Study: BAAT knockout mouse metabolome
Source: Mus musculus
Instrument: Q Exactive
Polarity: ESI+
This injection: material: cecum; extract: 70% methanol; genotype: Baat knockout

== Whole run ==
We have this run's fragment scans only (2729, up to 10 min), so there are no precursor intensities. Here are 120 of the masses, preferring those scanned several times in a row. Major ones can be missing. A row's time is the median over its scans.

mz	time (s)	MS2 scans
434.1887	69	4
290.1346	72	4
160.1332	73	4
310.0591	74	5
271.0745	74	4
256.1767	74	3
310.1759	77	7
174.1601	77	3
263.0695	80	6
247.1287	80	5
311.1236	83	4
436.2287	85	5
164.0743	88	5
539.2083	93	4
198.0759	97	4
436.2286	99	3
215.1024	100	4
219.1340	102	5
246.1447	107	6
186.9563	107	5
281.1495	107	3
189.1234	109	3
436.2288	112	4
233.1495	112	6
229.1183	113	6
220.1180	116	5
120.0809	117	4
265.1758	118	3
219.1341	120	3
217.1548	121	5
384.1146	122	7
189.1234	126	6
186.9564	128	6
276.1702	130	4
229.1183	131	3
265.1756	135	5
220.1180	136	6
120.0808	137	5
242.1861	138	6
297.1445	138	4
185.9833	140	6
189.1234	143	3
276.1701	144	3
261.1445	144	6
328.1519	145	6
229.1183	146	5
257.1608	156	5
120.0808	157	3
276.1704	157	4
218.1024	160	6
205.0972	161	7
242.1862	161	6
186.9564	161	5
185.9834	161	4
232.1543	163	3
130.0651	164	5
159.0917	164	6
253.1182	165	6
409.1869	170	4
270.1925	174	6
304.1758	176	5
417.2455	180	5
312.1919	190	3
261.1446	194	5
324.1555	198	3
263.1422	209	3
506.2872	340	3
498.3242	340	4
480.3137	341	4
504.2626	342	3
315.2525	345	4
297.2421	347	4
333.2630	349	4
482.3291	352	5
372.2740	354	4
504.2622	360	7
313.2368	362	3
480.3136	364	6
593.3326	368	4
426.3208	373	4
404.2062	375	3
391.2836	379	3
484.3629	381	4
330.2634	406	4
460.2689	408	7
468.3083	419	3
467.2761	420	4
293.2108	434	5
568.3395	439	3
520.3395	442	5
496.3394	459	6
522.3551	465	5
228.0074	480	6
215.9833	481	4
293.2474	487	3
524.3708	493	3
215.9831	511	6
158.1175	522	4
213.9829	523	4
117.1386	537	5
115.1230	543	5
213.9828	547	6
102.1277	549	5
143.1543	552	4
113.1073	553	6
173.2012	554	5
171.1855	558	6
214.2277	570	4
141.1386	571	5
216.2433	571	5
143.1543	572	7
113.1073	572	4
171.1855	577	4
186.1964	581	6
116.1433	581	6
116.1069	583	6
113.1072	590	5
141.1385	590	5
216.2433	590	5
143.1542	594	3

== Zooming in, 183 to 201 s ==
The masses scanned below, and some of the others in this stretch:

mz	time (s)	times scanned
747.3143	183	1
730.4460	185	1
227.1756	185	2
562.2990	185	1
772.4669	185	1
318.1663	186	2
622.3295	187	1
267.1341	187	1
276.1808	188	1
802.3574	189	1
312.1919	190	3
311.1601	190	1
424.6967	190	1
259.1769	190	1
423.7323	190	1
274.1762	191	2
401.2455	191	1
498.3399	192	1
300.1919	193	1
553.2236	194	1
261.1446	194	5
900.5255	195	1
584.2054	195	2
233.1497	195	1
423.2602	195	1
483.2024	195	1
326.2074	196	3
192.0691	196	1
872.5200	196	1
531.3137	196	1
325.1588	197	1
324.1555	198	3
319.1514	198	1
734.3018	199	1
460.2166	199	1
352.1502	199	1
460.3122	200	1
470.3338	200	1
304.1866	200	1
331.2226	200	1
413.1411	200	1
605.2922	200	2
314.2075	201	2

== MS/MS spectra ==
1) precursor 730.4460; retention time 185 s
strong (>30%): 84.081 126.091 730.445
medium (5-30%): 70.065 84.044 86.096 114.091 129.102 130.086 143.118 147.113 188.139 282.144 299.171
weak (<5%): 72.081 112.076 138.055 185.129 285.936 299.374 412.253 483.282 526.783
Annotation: Small ions: 147.113 C6H15N2O2+, 143.118 C7H15N2O+, 130.086 C6H12NO2+, 129.102 C6H13N2O+, 126.091 C7H12NO+, 114.091 C6H12NO+, 86.096 C5H12N+, 84.081 C5H10N+, 84.044 C4H6NO+, 70.065 C4H8N+. Often a marker: 84.081 (lysine or pipecolate immonium), 70.065 (proline immonium); isomers are possible.

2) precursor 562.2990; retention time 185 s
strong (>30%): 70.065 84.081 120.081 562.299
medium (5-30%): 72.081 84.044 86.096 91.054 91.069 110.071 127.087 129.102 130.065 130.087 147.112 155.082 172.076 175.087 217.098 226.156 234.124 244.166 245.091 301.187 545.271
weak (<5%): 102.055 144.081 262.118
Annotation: Likely formula C26H39N7O7 ([M+H]+, ion C26H40N7O7+). Class: Polypeptides.
Fragment ions: 70.065: C4H8N+; 72.081: C4H10N+; 84.044: C4H6NO+; 84.081: C5H10N+; 86.096: C5H12N+; 91.054: C7H7+; 102.055: C4H8NO2+; 110.071: C5H8N3+; 120.081: C8H10N+; 127.087: C6H11N2O+; 129.102: C6H13N2O+; 130.065: C9H8N+; 130.087: C6H12NO2+; 144.081: C10H10N+; 147.112: C6H15N2O2+; 155.082: C7H11N2O2+; 172.076: C11H10NO+; 175.087: C10H11N2O+; 217.098: C12H13N2O2+; 226.156: C11H20N3O2+; 234.124: C12H16N3O2+; 244.166: C11H22N3O3+; 245.091: C11H11N5O2+•; 262.118: C13H16N3O3+; 301.187: C13H25N4O4+; 545.271: C26H37N6O7+; 562.299: C26H40N7O7+ (precursor)
Ranked candidates for C26H39N7O7 [M+H]+: NCCCCC(NC(=O)C1CCCN1C(=O)CNC(=O)C(Cc1ccccc1)NC(=O)C(N)CC(N)=O)C(=O)O (in silico) 0.23; not listed 0.77

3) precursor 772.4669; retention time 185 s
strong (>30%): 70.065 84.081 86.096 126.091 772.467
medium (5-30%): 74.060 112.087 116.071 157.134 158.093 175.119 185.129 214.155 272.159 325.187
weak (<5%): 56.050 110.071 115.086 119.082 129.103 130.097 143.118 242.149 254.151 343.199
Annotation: Best ion formula, uncertain: C33H62N11O10+.
Fragment ions: 70.065: C4H8N+; 74.060: C3H8NO+; 84.081: C5H10N+; 86.096: C5H12N+; 110.071: C5H8N3+; 112.087: C5H10N3+; 115.086: C5H11N2O+; 116.071: C5H10NO2+; 119.082: C4H11N2O2+; 126.091: C7H12NO+; 157.134: C8H17N2O+; 158.093: C6H12N3O2+; 175.119: C6H15N4O2+; 185.129: C9H17N2O2+; 214.155: C10H20N3O2+; 242.149: C11H20N3O3+; 772.467: C33H62N11O10+ (precursor)

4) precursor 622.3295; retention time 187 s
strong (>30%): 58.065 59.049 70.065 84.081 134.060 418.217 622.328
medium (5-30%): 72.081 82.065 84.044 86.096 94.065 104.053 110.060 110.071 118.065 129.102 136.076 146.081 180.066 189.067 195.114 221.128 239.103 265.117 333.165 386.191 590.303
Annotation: Tentative formulas, best first: C26H48N5O12+, score 0.14. Mass differences fit CH4O to 590.303. Small ions: 146.081 C6H12NO3+, 136.076 C8H10NO+, 129.102 C6H13N2O+, 118.065 C8H8N+, 110.071 C5H8N3+, 110.060 C6H8NO+, 94.065 C6H8N+, 86.096 C5H12N+, 84.081 C5H10N+, 84.044 C4H6NO+, 82.065 C5H8N+, 72.081 C4H10N+, 70.065 C4H8N+, 59.049 C3H7O+, 58.065 C3H8N+. Often a marker: 110.071 (histidine immonium), 84.081 (lysine or pipecolate immonium), 84.044 (glutamate or glutamine fragment); isomers are possible.

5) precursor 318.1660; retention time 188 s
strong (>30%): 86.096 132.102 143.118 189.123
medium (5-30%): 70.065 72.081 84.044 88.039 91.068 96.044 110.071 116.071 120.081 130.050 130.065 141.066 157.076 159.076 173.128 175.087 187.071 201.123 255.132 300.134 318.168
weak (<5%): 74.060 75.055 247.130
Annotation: Likely formula C13H23N3O6 ([M+H]+, ion C13H24N3O6+).
Fragment ions: 70.065: C4H8N+; 72.081: C4H10N+; 74.060: C3H8NO+; 75.055: C2H7N2O+; 84.044: C4H6NO+; 86.096: C5H12N+; 88.039: C3H6NO2+; 96.044: C5H6NO+; 110.071: C5H8N3+; 116.071: C5H10NO2+; 120.081: C8H10N+; 130.050: C5H8NO3+; 130.065: C9H8N+; 132.102: C6H14NO2+; 141.066: C6H9N2O2+; 143.118: C7H15N2O+; 157.076: C10H9N2+; 159.076: C6H11N2O3+; 173.128: C8H17N2O2+; 175.087: C10H11N2O+; 187.071: C7H11N2O4+; 189.123: C8H17N2O3+; 201.123: C9H17N2O3+; 318.168: C13H24N3O6+ (precursor)

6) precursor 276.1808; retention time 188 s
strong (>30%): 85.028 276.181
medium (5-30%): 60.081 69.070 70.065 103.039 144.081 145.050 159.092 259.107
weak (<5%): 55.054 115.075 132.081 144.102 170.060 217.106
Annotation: [M+H]+ of CAR 6:0;O, C13H25NO5 (rule-based lipid annotation).
Fragment ions: 60.081: C3H10N+; 69.070: C5H9+; 70.065: C4H8N+; 85.028: C4H5O2+; 103.039: C4H7O3+; 115.075: C6H11O2+; 132.081: C9H10N+; 144.081: C10H10N+; 145.050: C6H9O4+; 276.181: C13H26NO5+ (precursor)

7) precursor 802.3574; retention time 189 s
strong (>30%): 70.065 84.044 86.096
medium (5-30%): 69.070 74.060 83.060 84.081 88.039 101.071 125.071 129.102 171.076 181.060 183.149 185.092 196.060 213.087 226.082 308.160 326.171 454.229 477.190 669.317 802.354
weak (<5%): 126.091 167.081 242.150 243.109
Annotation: Likely formula C32H51N9O15 ([M+H]+, ion C32H52N9O15+).
Fragment ions: 69.070: C5H9+; 70.065: C4H8N+; 74.060: C3H8NO+; 83.060: C4H7N2+; 84.044: C4H6NO+; 84.081: C5H10N+; 86.096: C5H12N+; 88.039: C3H6NO2+; 101.071: C4H9N2O+; 125.071: C6H9N2O+; 126.091: C7H12NO+; 129.102: C6H13N2O+; 167.081: C8H11N2O2+; 171.076: C7H11N2O3+; 181.060: C8H9N2O3+; 183.149: C10H19N2O+; 185.092: C8H13N2O3+; 196.060: C9H10NO4+; 213.087: C9H13N2O4+; 226.082: C9H12N3O4+; 242.150: C11H20N3O3+; 243.109: C9H15N4O4+; 477.190: C12H29N8O12+; 669.317: C27H49N4O15+; 802.354: C32H52N9O15+ (precursor)
Ranked candidates for C32H51N9O15 [M+H]+: CCC(C)C(NC(=O)C1CCCN1C(=O)C(N)CC(=O)O)C(=O)NC(CCC(N)=O)C(=O)NC(CC(N)=O)C(=O)NC(C(=O)NC(CC(=O)O)C(=O)O)C(C)O (in silico) 0.17; not listed 0.83

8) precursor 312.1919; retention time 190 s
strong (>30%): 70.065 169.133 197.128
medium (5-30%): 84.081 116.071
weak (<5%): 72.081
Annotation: [M+H]+ of C15H25N3O4; a weak lead is Pro-Val-Pro, CC(C)C(NC(=O)C1CCCN1)C(=O)N1CCCC1C(=O)O or something close to it. Class: Carboxylic acids and derivatives.
Fragment ions: 70.065: C4H8N+; 84.081: C5H10N+; 116.071: C5H10NO2+; 169.133: C9H17N2O+; 197.128: C10H17N2O2+

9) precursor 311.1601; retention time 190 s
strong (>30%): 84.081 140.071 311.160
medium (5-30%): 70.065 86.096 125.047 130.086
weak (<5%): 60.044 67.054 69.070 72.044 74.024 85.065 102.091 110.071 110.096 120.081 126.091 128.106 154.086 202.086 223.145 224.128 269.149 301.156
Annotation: Likely formula C15H22N2O5 ([M+H]+, ion C15H23N2O5+). Class: Carboxylic acids and derivatives.
Fragment ions: 60.044: C2H6NO+; 67.054: C5H7+; 69.070: C5H9+; 70.065: C4H8N+; 72.044: C3H6NO+; 84.081: C5H10N+; 85.065: C5H9O+; 86.096: C5H12N+; 102.091: C5H12NO+; 110.096: C7H12N+; 120.081: C8H10N+; 125.047: C6H7NO2+•; 126.091: C7H12NO+; 130.086: C6H12NO2+; 140.071: C7H10NO2+; 154.086: C8H12NO2+; 224.128: C12H18NO3+; 269.149: C13H21N2O4+; 311.160: C15H23N2O5+ (precursor)
Ranked candidates for C15H22N2O5 [M+H]+: COc1cn(CCCCC(NC(C)=O)C(=O)O)c(C)cc1=O (in silico) 0.07; CCc1c(O)c(=O)ccn1CCCCC(NC(C)=O)C(=O)O (in silico) 0.03; not listed 0.90

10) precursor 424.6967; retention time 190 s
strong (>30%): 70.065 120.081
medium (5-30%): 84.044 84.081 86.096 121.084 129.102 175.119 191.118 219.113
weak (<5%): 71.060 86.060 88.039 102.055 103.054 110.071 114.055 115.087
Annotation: Small ions: 129.102 C6H13N2O+, 120.081 C8H10N+, 86.096 C5H12N+, 84.081 C5H10N+, 84.044 C4H6NO+, 70.065 C4H8N+. Often a marker: 120.081 (phenylalanine immonium), 84.081 (lysine or pipecolate immonium), 70.065 (proline immonium); isomers are possible.

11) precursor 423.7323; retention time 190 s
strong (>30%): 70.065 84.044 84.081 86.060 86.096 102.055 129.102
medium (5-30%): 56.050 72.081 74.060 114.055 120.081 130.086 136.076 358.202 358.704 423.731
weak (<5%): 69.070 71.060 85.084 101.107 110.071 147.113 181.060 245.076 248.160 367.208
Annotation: Small ions: 136.076 C8H10NO+, 130.086 C6H12NO2+, 129.102 C6H13N2O+, 120.081 C8H10N+, 114.055 C5H8NO2+, 102.055 C4H8NO2+, 86.096 C5H12N+, 86.060 C4H8NO+, 84.081 C5H10N+, 84.044 C4H6NO+, 74.060 C3H8NO+, 72.081 C4H10N+, 70.065 C4H8N+, 56.050 C3H6N+. Often a marker: 120.081 (phenylalanine immonium), 86.096 (leucine or isoleucine immonium), 84.081 (lysine or pipecolate immonium); isomers are possible.

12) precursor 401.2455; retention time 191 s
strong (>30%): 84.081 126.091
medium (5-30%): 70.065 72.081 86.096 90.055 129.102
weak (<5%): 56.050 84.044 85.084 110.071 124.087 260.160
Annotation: Small ions: 129.102 C6H13N2O+, 126.091 C7H12NO+, 90.055 C3H8NO2+, 86.096 C5H12N+, 84.081 C5H10N+, 72.081 C4H10N+, 70.065 C4H8N+. Often a marker: 84.081 (lysine or pipecolate immonium), 70.065 (proline immonium); isomers are possible.

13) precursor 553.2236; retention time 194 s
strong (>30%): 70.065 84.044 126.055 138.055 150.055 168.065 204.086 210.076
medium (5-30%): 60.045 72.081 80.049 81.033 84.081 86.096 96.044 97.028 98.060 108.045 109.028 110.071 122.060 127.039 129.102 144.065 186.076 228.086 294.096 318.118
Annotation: Likely formula C22H36N2O14 ([M+H]+, ion C22H37N2O14+).
Fragment ions: 60.045: C2H6NO+; 70.065: C4H8N+; 72.081: C4H10N+; 80.049: C5H6N+; 81.033: C5H5O+; 84.044: C4H6NO+; 84.081: C5H10N+; 86.096: C5H12N+; 96.044: C5H6NO+; 97.028: C5H5O2+; 98.060: C5H8NO+; 108.045: C6H6NO+; 109.028: C6H5O2+; 122.060: C7H8NO+; 126.055: C6H8NO2+; 127.039: C6H7O3+; 129.102: C6H13N2O+; 138.055: C7H8NO2+; 144.065: C6H10NO3+; 150.055: C8H8NO2+; 168.065: C8H10NO3+; 186.076: C8H12NO4+; 204.086: C8H14NO5+; 210.076: C10H12NO4+; 228.086: C10H14NO5+; 294.096: C14H16NO6+; 318.118: C13H20NO8+
Ranked candidates for C22H36N2O14 [M+H]+: COC(=O)C(C)OC1C(NC(C)=O)C(O)OC(COC(C)=O)C1OC1OC(CO)C(O)C(O)C1NC(C)=O (in silico) 0.15; not listed 0.85

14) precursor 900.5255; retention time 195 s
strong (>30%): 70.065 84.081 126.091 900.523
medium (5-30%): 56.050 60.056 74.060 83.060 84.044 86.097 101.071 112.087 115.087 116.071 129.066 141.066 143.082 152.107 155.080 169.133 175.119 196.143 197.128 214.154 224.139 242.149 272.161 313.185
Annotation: Small ions: 169.133 C9H17N2O+, 152.107 C9H14NO+, 141.066 C6H9N2O2+, 129.066 C5H9N2O2+, 126.091 C7H12NO+, 116.071 C5H10NO2+, 115.087 C5H11N2O+, 112.087 C5H10N3+, 101.071 C4H9N2O+, 86.097 C5H12N+, 84.081 C5H10N+, 84.044 C4H6NO+, 83.060 C4H7N2+, 74.060 C3H8NO+, 70.065 C4H8N+, 56.050 C3H6N+. Often a marker: 86.097 (leucine or isoleucine immonium), 84.081 (lysine or pipecolate immonium), 84.044 (glutamate or glutamine fragment); isomers are possible.

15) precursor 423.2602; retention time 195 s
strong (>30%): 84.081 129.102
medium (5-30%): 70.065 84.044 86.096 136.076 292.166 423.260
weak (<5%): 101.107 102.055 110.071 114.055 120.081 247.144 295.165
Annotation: Likely formula C21H34N4O5 ([M+H]+, ion C21H35N4O5+). Class: Polypeptides.
Fragment ions: 70.065: C4H8N+; 84.044: C4H6NO+; 84.081: C5H10N+; 86.096: C5H12N+; 102.055: C4H8NO2+; 129.102: C6H13N2O+; 136.076: C8H10NO+; 292.166: C15H22N3O3+; 295.165: C15H23N2O4+; 423.260: C21H35N4O5+ (precursor)

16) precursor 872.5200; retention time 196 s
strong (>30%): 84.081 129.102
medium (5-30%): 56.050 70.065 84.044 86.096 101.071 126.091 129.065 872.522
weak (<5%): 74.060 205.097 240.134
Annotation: Best ion formula, uncertain: C38H70N11O12+. This ion alone may not settle the call.
Fragment ions: 56.050: C3H6N+; 70.065: C4H8N+; 74.060: C3H8NO+; 84.044: C4H6NO+; 84.081: C5H10N+; 86.096: C5H12N+; 101.071: C4H9N2O+; 126.091: C7H12NO+; 129.065: C5H9N2O2+; 129.102: C6H13N2O+; 240.134: C11H18N3O3+; 872.522: C38H70N11O12+ (precursor)

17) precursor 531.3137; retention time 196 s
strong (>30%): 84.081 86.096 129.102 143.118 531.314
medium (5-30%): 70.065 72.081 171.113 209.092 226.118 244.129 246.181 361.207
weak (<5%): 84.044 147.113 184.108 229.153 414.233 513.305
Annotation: Likely formula C23H42N6O8 ([M+H]+, ion C23H43N6O8+). Class: Carboxylic acids and derivatives.
Fragment ions: 70.065: C4H8N+; 72.081: C4H10N+; 84.044: C4H6NO+; 84.081: C5H10N+; 86.096: C5H12N+; 129.102: C6H13N2O+; 143.118: C7H15N2O+; 171.113: C8H15N2O2+; 209.092: C10H13N2O3+; 226.118: C10H16N3O3+; 244.129: C10H18N3O4+; 246.181: C11H24N3O3+; 361.207: C15H29N4O6+; 414.233: C18H32N5O6+; 531.314: C23H43N6O8+ (precursor)
Ranked candidates for C23H42N6O8 [M+H]+: CC(C)CC(NC(=O)CN)C(=O)NC(CC(=O)O)C(=O)NC(CCCCN)C(=O)NC(C(=O)O)C(C)C (in silico) 0.15; not listed 0.85

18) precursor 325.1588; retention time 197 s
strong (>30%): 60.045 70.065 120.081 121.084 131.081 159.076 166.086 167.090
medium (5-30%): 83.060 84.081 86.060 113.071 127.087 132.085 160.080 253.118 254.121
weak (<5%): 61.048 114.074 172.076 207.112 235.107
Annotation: [M+H]+ of C15H21N3O5; a weak lead is Ala-Ser-Phe, CC(N)C(=O)NC(CO)C(=O)NC(Cc1ccccc1)C(=O)O or something close to it. The selected precursor is its M+1 isotope peak.

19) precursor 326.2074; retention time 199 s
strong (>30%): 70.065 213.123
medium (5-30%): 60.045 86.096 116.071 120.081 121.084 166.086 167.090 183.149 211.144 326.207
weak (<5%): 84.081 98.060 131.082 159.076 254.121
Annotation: [M+H]+ of C16H27N3O4; a weak lead is Ile-Pro-Pro, CCC(C)C(N)C(=O)N1CCCC1C(=O)N1CCCC1C(=O)O or something close to it.
Fragment ions: 60.045: C2H6NO+; 70.065: C4H8N+; 84.081: C5H10N+; 86.096: C5H12N+; 98.060: C5H8NO+; 116.071: C5H10NO2+; 120.081: C8H10N+; 166.086: C9H12NO2+; 183.149: C10H19N2O+; 211.144: C11H19N2O2+; 213.123: C10H17N2O3+; 326.207: C16H28N3O4+ (precursor)

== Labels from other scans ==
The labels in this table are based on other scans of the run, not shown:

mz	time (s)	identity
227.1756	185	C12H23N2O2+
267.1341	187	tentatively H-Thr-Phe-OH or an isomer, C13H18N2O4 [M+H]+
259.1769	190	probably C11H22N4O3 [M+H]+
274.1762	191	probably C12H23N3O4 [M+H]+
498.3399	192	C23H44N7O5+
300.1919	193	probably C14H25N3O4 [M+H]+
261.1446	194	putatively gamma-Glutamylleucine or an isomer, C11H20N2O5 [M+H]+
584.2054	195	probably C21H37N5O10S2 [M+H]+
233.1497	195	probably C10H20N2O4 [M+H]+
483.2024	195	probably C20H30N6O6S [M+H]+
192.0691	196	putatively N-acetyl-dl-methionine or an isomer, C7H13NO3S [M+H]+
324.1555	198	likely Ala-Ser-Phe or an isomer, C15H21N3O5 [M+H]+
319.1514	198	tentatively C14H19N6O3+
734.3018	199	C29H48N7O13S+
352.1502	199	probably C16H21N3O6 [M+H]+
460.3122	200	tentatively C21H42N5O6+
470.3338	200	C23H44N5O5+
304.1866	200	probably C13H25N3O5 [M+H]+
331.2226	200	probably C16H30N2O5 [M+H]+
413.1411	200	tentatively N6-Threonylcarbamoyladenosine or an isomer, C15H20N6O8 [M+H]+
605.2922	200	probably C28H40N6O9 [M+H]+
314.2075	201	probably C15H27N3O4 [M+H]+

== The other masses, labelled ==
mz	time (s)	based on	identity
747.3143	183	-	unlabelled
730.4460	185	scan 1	unlabelled
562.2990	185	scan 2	probably C26H39N7O7 [M+H]+
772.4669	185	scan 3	tentatively C33H62N11O10+
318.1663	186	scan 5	probably C13H23N3O6 [M+H]+
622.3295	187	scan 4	unlabelled
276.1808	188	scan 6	CAR 6:0;O, C13H25NO5 [M+H]+
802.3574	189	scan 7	probably C32H51N9O15 [M+H]+
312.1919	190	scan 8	tentatively Pro-Val-Pro or an isomer, C15H25N3O4 [M+H]+
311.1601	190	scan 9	probably C15H22N2O5 [M+H]+
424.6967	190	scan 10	unlabelled
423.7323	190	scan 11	unlabelled
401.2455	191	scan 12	unlabelled
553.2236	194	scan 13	probably C22H36N2O14 [M+H]+
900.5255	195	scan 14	unlabelled
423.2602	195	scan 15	probably C21H34N4O5 [M+H]+
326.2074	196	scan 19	tentatively Ile-Pro-Pro or an isomer, C16H27N3O4 [M+H]+
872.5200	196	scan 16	tentatively C38H70N11O12+
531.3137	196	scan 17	probably C23H42N6O8 [M+H]+
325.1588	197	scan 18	perhaps an isotope peak of C15H22N3O5+
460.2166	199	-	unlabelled